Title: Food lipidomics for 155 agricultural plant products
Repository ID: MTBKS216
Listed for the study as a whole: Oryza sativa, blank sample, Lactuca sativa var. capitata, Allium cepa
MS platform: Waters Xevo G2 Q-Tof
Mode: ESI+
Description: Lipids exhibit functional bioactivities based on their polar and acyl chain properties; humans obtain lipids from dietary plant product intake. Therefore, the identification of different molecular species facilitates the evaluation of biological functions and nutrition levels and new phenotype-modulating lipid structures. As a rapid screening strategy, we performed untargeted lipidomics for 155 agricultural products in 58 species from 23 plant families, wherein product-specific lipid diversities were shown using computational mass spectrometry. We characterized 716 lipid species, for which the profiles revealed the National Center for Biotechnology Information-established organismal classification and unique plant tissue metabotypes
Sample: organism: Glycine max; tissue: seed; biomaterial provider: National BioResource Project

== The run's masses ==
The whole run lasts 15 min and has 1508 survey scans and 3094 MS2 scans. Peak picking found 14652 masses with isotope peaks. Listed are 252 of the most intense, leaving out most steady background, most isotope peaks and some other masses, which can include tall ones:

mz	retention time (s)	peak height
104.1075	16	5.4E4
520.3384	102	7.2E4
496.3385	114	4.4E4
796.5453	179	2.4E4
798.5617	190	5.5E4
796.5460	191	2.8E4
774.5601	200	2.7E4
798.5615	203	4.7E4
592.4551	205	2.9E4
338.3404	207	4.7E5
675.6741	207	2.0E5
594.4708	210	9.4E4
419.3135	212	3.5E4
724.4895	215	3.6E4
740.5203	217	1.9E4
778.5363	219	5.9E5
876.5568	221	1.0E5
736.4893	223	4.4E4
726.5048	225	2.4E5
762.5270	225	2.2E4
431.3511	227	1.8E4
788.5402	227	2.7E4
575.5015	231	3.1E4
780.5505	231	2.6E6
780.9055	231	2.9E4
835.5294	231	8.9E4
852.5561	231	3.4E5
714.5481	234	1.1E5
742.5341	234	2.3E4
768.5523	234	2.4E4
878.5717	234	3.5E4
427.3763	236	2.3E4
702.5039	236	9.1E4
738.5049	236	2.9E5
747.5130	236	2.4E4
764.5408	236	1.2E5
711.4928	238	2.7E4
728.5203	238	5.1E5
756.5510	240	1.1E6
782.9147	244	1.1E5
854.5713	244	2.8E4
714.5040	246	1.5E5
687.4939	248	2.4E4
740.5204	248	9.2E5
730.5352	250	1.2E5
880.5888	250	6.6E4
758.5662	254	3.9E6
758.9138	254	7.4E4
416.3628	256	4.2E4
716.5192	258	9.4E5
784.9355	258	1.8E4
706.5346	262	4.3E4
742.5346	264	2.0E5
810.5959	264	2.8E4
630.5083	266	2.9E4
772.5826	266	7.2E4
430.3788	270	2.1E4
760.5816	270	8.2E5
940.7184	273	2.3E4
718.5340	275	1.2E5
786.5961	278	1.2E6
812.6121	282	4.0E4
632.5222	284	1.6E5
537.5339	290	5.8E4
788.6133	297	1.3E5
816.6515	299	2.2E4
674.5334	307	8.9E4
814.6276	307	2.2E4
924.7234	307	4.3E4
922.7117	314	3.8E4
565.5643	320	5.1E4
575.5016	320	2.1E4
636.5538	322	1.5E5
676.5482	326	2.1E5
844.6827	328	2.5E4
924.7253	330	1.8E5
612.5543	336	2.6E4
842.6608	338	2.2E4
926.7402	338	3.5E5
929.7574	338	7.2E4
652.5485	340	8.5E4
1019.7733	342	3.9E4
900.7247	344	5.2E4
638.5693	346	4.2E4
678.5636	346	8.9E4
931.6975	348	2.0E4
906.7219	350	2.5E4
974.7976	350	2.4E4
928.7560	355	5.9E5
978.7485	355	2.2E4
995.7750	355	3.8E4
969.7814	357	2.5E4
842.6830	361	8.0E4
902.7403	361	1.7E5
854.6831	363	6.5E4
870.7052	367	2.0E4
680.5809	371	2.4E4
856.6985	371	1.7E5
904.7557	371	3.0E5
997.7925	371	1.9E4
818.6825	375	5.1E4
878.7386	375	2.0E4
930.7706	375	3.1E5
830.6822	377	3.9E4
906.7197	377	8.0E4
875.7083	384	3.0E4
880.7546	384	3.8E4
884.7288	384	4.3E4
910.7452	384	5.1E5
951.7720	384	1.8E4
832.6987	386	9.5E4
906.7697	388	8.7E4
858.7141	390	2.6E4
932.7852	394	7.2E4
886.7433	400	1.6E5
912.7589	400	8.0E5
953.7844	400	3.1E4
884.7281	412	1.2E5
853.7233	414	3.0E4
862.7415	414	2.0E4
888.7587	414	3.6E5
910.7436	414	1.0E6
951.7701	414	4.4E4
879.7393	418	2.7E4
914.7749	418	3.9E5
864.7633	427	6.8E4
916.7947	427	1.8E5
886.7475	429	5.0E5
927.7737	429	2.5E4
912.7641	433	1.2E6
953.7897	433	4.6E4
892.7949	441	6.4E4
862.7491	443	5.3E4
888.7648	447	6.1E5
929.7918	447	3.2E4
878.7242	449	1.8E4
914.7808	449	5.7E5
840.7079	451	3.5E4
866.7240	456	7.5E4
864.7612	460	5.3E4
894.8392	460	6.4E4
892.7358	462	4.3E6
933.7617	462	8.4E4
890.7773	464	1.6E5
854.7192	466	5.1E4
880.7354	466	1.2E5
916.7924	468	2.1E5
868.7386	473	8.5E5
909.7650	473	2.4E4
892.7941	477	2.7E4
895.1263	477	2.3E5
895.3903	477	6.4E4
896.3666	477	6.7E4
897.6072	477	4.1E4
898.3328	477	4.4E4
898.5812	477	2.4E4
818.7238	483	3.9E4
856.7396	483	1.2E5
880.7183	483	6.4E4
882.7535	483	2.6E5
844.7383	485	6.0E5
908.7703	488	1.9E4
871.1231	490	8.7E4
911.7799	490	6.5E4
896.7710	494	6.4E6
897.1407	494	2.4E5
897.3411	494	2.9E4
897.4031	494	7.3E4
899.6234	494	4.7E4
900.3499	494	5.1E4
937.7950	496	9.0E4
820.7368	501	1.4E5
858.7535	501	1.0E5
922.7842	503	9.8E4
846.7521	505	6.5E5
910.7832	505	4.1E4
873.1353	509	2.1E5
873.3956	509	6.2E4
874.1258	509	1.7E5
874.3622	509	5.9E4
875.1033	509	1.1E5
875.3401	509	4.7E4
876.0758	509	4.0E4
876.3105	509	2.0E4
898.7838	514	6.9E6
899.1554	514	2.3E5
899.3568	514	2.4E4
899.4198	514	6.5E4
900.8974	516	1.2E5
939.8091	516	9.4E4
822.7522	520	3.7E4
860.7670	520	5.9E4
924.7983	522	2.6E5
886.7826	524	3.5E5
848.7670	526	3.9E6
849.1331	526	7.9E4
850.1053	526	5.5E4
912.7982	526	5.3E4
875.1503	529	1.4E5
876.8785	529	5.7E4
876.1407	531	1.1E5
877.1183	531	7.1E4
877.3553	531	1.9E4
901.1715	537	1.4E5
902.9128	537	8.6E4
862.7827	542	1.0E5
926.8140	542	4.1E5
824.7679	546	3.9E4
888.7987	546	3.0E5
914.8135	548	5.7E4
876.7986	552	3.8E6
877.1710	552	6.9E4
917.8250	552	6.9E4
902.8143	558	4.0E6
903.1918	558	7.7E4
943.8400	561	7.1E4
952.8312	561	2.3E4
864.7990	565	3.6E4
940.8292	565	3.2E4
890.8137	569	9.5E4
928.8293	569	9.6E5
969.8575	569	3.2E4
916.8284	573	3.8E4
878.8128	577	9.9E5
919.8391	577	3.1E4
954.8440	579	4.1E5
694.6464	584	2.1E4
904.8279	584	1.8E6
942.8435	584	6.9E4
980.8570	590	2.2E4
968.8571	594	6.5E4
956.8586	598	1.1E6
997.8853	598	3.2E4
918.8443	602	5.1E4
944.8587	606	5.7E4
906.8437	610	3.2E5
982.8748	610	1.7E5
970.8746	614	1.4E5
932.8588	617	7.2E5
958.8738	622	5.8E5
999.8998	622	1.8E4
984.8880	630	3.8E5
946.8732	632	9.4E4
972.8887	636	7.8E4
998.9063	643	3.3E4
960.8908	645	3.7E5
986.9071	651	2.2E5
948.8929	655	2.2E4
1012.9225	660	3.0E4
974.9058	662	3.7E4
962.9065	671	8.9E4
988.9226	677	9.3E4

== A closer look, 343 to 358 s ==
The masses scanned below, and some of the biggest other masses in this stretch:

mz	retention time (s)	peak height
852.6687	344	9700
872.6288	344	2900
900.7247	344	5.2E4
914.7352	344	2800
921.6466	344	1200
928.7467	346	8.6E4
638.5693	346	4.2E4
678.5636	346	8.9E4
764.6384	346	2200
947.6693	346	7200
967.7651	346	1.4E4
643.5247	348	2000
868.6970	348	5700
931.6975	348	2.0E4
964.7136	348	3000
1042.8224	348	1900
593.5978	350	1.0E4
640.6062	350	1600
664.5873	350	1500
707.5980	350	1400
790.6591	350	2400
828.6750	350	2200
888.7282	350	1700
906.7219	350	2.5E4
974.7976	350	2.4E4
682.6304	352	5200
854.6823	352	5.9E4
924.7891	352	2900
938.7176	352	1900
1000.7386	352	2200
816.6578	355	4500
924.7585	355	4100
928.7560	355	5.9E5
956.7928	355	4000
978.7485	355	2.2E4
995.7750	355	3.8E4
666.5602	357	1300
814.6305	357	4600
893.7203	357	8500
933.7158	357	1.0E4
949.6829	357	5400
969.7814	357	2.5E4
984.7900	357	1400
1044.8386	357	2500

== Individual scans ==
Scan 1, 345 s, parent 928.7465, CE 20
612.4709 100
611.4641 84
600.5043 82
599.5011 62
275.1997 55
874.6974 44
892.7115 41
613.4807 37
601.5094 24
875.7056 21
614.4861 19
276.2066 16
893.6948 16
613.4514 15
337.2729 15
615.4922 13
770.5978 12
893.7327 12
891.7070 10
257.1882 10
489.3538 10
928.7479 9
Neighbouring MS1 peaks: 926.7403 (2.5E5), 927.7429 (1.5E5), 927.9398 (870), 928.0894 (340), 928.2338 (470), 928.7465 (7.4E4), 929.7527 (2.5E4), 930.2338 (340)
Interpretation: Ion formula C57H100NO8+; adduct and structure open. Confidence 0.97. Likely class: Glycerolipids. What was isolated is the M+2 isotope of that ion.

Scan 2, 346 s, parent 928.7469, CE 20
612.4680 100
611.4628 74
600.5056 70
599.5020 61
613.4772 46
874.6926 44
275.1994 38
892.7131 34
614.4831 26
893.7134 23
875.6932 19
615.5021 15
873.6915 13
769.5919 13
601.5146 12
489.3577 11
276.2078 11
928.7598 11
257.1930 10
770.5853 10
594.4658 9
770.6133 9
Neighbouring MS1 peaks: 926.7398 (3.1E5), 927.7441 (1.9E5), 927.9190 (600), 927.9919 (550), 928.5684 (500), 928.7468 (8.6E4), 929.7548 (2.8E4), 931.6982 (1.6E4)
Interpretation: Ion formula C57H100NO8+; adduct and structure open. What was isolated is the M+2 isotope of that ion.

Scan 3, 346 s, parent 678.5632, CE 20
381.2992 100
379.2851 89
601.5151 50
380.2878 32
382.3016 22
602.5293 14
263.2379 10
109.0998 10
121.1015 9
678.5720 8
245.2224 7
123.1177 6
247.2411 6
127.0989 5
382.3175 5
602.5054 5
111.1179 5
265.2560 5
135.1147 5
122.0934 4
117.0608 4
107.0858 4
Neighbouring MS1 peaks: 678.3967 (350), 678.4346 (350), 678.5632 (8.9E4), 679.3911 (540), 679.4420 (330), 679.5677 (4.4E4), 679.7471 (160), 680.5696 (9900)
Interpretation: Tentative composition C41H76NO6+.
Peak formulas, by exact mass:
  121.1015 C9H13+
  123.1177 C9H15+
  247.2411 C18H31+
  263.2379 C18H31O+
  379.2851 C23H39O4+
  381.2992 C23H41O4+
  602.5293 C39H70O4+•
  678.5720 C41H76NO6+ precursor

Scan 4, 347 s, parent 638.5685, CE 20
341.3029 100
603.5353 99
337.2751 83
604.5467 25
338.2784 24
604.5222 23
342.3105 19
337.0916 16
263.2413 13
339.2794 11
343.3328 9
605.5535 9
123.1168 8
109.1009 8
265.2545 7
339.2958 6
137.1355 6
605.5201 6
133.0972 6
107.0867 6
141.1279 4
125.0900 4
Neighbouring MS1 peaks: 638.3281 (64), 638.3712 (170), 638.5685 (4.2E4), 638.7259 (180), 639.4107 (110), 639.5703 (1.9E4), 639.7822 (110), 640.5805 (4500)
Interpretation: Lipid: DG 18:0_18:2 (C39H72O5, [M+NH4]+). Chain lengths come from the fragments; sn-positions and double-bond positions are open.
Peak formulas, by exact mass:
  109.1009 C8H13+
  123.1168 C9H15+
  337.2751 C21H37O3+
  341.3029 C21H41O3+
  603.5353 C39H71O4+ loss of H2O + NH3

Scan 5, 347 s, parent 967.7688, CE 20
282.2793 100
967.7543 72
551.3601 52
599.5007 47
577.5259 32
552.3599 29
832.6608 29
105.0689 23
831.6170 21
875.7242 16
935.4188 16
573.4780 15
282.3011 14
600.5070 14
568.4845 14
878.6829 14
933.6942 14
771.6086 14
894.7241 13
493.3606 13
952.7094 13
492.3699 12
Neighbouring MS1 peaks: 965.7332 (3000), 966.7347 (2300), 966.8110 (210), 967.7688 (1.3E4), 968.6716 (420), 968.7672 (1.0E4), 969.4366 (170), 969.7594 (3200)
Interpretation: Ion formula C59H103N2O8+; adduct and structure open. This ion alone may not settle the call. Confidence 0.97.
Peak formulas, by exact mass:
  105.0689 C8H9+
  282.2793 C18H36NO+
  492.3699 C29H50NO5+
  551.3601 C31H51O8+
  573.4780 C39H61N2O+
  771.6086 C48H83O7+
  832.6608 C50H90NO8+
  875.7242 C56H95N2O5+ loss of C3H8O3
  878.6829 C55H92NO7+ loss of C4H11NO
  894.7241 C59H94N2O4+•

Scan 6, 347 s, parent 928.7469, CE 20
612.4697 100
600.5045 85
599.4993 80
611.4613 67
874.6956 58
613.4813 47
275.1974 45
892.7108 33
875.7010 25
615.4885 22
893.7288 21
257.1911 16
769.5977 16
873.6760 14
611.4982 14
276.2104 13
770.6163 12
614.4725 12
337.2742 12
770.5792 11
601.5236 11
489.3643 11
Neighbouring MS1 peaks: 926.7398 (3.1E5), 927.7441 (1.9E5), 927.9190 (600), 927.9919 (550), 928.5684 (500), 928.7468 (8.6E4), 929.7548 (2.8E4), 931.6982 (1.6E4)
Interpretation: Ion formula C57H100NO8+; adduct and structure open. What was isolated is the M+2 isotope of that ion.

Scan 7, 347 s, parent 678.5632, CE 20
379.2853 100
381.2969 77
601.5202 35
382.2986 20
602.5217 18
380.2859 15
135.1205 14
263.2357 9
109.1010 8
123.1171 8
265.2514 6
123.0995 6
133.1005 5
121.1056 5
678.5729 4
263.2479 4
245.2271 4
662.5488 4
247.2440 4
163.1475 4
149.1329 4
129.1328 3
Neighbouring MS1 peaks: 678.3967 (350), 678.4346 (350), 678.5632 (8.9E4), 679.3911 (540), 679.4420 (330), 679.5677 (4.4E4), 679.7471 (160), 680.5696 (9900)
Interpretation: Tentative composition C41H76NO6+.

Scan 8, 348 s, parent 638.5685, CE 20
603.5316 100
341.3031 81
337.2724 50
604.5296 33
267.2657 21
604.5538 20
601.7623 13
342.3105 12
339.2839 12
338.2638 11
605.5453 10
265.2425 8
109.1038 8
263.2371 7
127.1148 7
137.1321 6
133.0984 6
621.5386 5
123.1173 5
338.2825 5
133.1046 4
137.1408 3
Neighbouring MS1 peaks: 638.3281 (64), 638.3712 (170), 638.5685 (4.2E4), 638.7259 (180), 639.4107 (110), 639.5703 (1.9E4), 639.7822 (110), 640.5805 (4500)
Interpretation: Ion formula C39H76NO5+; adduct and structure open. Confidence 1.00. Likely class: Glycerolipids.
Peak formulas, by exact mass:
  123.1173 C9H15+
  137.1321 C10H17+
  263.2371 C18H31O+
  337.2724 C21H37O3+
  338.2825 C24H36N+
  341.3031 C21H41O3+
  603.5316 C39H71O4+ loss of H2O + NH3
  604.5296 C38H70NO4+

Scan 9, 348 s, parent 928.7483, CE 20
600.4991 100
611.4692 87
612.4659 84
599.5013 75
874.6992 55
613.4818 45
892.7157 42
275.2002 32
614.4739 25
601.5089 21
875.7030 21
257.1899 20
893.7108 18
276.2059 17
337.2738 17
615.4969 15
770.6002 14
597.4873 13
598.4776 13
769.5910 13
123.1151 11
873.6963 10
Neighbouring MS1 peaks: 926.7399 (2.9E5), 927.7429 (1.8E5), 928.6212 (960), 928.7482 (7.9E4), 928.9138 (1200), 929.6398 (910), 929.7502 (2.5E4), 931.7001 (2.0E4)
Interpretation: Ion formula C57H100NO8+; adduct and structure open. Confidence 0.97. Likely class: Glycerolipids. What was isolated is the M+2 isotope of that ion.

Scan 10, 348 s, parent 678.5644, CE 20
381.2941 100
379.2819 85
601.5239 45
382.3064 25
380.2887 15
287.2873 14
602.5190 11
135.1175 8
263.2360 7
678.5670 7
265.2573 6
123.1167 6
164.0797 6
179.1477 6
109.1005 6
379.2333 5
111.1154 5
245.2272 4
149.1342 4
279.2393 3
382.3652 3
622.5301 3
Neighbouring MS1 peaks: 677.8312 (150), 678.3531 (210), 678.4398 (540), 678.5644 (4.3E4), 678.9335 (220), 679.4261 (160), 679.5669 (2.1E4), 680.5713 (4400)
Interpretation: Tentative composition C41H76NO6+. This scan alone may not settle the call. Confidence 0.81.
Peak formulas, by exact mass:
  109.1005 C8H13+
  123.1167 C9H15+
  135.1175 C10H15+
  263.2360 C18H31O+
  379.2819 C23H39O4+
  678.5670 C41H76NO6+ precursor

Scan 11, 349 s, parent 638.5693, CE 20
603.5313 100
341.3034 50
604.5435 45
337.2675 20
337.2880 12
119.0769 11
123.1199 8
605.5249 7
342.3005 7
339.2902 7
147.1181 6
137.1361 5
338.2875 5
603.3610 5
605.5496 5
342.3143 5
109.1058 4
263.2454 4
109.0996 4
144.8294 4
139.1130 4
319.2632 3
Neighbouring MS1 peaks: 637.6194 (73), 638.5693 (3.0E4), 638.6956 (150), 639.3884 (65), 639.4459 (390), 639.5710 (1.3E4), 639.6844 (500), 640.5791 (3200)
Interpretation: Tentative composition C39H76NO5+.
Peak formulas, by exact mass:
  337.2880 C25H37+
  339.2902 C21H39O3+
  341.3034 C21H41O3+
  342.3005 C20H40NO3+
  342.3143 C24H40N+
  603.5313 C39H71O4+ loss of H2O + NH3
  604.5435 C39H72O4+•

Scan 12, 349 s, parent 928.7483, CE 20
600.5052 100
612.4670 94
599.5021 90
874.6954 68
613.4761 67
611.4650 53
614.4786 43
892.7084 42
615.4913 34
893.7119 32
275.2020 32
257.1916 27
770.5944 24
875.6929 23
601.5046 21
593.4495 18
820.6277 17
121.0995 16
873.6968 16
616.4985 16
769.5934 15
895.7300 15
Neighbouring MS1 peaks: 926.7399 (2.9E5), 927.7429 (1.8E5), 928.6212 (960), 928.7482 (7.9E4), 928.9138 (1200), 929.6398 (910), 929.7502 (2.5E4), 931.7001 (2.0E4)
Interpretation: Ion formula C57H100NO8+; adduct and structure open. Confidence 0.97. Likely class: Glycerolipids. What was isolated is the M+2 isotope of that ion.

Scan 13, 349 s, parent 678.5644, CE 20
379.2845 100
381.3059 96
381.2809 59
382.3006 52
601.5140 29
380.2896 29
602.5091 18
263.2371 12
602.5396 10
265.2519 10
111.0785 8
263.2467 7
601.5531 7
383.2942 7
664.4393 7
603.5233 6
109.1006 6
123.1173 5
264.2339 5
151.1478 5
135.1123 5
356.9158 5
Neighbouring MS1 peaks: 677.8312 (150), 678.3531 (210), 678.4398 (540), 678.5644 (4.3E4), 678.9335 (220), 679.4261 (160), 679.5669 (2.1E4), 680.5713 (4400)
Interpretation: Tentative composition C41H76NO6+. This scan alone may not settle the call.

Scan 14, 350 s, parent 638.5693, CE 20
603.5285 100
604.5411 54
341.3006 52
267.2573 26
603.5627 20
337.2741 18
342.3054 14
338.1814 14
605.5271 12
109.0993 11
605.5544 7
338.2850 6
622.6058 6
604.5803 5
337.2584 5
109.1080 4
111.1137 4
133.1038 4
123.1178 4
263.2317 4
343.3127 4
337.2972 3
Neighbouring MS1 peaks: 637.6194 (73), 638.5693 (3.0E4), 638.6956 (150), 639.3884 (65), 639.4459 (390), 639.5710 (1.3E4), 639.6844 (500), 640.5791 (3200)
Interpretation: Ion formula C39H76NO5+; adduct and structure open. This scan alone may not settle the call.

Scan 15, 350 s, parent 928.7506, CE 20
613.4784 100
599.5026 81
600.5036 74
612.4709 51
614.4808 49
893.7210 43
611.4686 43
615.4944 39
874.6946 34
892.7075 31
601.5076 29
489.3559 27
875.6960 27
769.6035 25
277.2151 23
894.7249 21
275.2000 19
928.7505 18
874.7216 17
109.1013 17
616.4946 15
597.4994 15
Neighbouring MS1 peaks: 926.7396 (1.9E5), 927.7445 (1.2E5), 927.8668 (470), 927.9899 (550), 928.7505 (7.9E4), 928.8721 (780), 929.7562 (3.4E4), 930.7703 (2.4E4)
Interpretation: Ion formula C57H102NO8+; adduct and structure open. Confidence 0.94. Likely class: Glycerolipids. This scan alone may not settle the call.
Peak formulas, by exact mass:
  109.1013 C8H13+
  275.2000 C18H27O2+
  277.2151 C18H29O2+
  489.3559 C30H49O5+
  599.5026 C39H67O4+
  611.4686 C39H63O5+
  612.4709 C39H64O5+•
  615.4944 C39H67O5+
  616.4946 C38H66NO5+
  874.7216 C54H98O8+•
  893.7210 C57H97O7+ loss of H2O + NH3
  928.7505 C57H102NO8+ precursor

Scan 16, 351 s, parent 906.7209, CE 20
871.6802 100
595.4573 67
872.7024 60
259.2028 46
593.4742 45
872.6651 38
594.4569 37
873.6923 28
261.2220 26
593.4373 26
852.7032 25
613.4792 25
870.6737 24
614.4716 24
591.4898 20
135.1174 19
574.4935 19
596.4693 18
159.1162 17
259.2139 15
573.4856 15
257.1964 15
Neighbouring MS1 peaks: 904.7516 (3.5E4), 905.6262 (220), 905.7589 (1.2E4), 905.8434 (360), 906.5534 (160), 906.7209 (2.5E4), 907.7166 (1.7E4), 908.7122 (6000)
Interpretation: Tentative composition C57H96NO7+. This scan alone may not settle the call. Confidence 0.82.
Peak formulas, by exact mass:
  135.1174 C10H15+
  159.1162 C12H15+
  261.2220 C18H29O+
  573.4856 C37H65O4+
  574.4935 C37H66O4+•
  593.4742 C36H65O6+
  595.4573 C35H63O7+
  596.4693 C38H62NO4+
  613.4792 C39H65O5+
  614.4716 C42H62O3+•
  852.7032 C54H94NO6+ loss of C3H2O
  870.6737 C57H90O6+•
  871.6802 C57H91O6+ loss of H2O + NH3

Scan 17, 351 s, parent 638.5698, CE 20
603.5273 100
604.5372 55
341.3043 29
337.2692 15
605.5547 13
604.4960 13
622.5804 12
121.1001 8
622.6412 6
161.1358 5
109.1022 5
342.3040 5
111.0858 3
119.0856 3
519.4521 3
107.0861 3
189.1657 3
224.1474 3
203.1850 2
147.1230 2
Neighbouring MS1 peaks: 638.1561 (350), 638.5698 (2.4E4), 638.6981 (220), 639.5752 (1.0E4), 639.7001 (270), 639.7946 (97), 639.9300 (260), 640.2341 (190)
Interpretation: Ion formula C39H76NO5+; adduct and structure open. This scan alone may not settle the call.

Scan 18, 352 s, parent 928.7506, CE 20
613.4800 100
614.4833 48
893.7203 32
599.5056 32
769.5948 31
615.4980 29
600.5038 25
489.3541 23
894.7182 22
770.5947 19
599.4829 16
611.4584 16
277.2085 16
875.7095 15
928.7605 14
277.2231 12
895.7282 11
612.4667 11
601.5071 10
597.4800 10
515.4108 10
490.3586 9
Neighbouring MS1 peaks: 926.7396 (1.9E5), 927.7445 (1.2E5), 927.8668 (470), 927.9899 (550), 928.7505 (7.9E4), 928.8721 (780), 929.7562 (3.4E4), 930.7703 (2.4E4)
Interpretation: Ion formula C57H100NO8+; adduct and structure open. Confidence 0.90. Likely class: Glycerolipids. What was isolated is the M+2 isotope of that ion.

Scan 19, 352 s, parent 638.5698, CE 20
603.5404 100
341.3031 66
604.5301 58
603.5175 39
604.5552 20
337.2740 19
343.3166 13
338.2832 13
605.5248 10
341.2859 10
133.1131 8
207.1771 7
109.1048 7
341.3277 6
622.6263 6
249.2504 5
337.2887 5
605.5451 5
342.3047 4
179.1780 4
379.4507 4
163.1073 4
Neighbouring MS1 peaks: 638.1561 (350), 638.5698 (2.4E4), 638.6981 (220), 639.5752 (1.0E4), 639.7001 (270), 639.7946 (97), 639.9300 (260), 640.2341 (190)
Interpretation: Ion formula C39H76NO5+; adduct and structure open. This scan alone may not settle the call.

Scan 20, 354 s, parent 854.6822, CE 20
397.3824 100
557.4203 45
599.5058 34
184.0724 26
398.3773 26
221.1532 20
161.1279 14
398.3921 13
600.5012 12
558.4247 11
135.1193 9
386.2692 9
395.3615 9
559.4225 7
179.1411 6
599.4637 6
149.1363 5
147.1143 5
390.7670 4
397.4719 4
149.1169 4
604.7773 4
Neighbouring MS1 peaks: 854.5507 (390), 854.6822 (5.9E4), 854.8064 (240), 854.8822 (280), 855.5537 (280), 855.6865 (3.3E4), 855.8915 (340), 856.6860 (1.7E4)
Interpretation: Ion formula C53H92NO7+; adduct and structure open. Confidence 0.94. Likely class: Steroids and steroid derivatives.
Peak formulas, by exact mass:
  221.1532 C14H21O2+
  386.2692 C24H36NO3+
  397.3824 C29H49+
  398.3773 C28H48N+
  398.3921 C29H50+•
  557.4203 C35H57O5+
  599.4637 C38H63O5+
  599.5058 C39H67O4+
  600.5012 C38H66NO4+

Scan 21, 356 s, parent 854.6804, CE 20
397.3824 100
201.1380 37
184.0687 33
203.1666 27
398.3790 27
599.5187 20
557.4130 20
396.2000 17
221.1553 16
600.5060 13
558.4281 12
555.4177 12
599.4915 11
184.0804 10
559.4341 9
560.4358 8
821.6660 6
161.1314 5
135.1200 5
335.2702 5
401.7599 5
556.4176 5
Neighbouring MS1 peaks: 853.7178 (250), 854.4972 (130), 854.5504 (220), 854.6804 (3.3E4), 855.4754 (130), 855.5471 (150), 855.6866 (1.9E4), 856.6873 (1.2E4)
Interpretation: Tentative composition C53H92NO7+. This scan alone may not settle the call. Confidence 0.77.
Peak formulas, by exact mass:
  203.1666 C14H21N+•
  396.2000 C20H30NO7+
  397.3824 C29H49+
  398.3790 C28H48N+
  556.4176 C31H58NO7+
  558.4281 C35H58O5+•
  559.4341 C35H59O5+

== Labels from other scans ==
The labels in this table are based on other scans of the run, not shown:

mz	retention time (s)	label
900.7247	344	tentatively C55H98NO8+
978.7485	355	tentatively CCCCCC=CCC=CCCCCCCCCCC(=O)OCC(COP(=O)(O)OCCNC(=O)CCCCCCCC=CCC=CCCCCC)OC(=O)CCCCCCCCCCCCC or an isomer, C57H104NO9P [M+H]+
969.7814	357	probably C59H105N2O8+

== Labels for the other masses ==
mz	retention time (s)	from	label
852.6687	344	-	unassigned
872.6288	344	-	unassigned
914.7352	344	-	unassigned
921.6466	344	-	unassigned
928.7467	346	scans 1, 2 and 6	perhaps an isotope peak of C57H100NO8+
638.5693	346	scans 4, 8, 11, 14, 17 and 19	DG 18:0_18:2, C39H72O5 [M+NH4]+
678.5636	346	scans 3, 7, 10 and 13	tentatively C41H76NO6+
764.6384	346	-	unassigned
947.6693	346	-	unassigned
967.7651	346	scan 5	probably C59H103N2O8+
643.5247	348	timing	probably [M+Na]+ of the molecule that gives 638.5693 (DG 18:0_18:2)
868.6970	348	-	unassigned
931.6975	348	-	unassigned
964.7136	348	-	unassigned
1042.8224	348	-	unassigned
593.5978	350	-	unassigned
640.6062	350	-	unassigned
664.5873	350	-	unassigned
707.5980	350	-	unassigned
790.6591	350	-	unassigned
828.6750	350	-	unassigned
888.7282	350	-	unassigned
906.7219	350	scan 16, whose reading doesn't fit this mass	unassigned
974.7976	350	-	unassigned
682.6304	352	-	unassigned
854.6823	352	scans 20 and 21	C53H92NO7+
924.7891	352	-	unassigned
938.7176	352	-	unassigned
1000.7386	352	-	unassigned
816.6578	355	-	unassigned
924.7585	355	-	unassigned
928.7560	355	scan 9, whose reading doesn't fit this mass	unassigned
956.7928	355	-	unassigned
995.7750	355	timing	probably [M+NH4]+ of the molecule that gives 978.7485 (C57H104NO9P)
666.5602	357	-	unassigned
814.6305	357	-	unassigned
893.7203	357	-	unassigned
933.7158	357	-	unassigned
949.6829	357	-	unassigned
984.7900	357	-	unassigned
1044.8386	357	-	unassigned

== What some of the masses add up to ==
- At 346 s, 2 masses probably come from one molecule, DG 18:0_18:2 (C39H72O5): 638.5693 [M+NH4]+ and 643.5247 [M+Na]+.
- At 355 s, 2 masses probably come from one molecule, tentatively CCCCCC=CCC=CCCCCCCCCCC(=O)OCC(COP(=O)(O)OCCNC(=O)CCCCCCCC=CCC=CCCCCC)OC(=O)CCCCCCCCCCCCC or an isomer (C57H104NO9P): 978.7485 [M+H]+ and 995.7750 [M+NH4]+.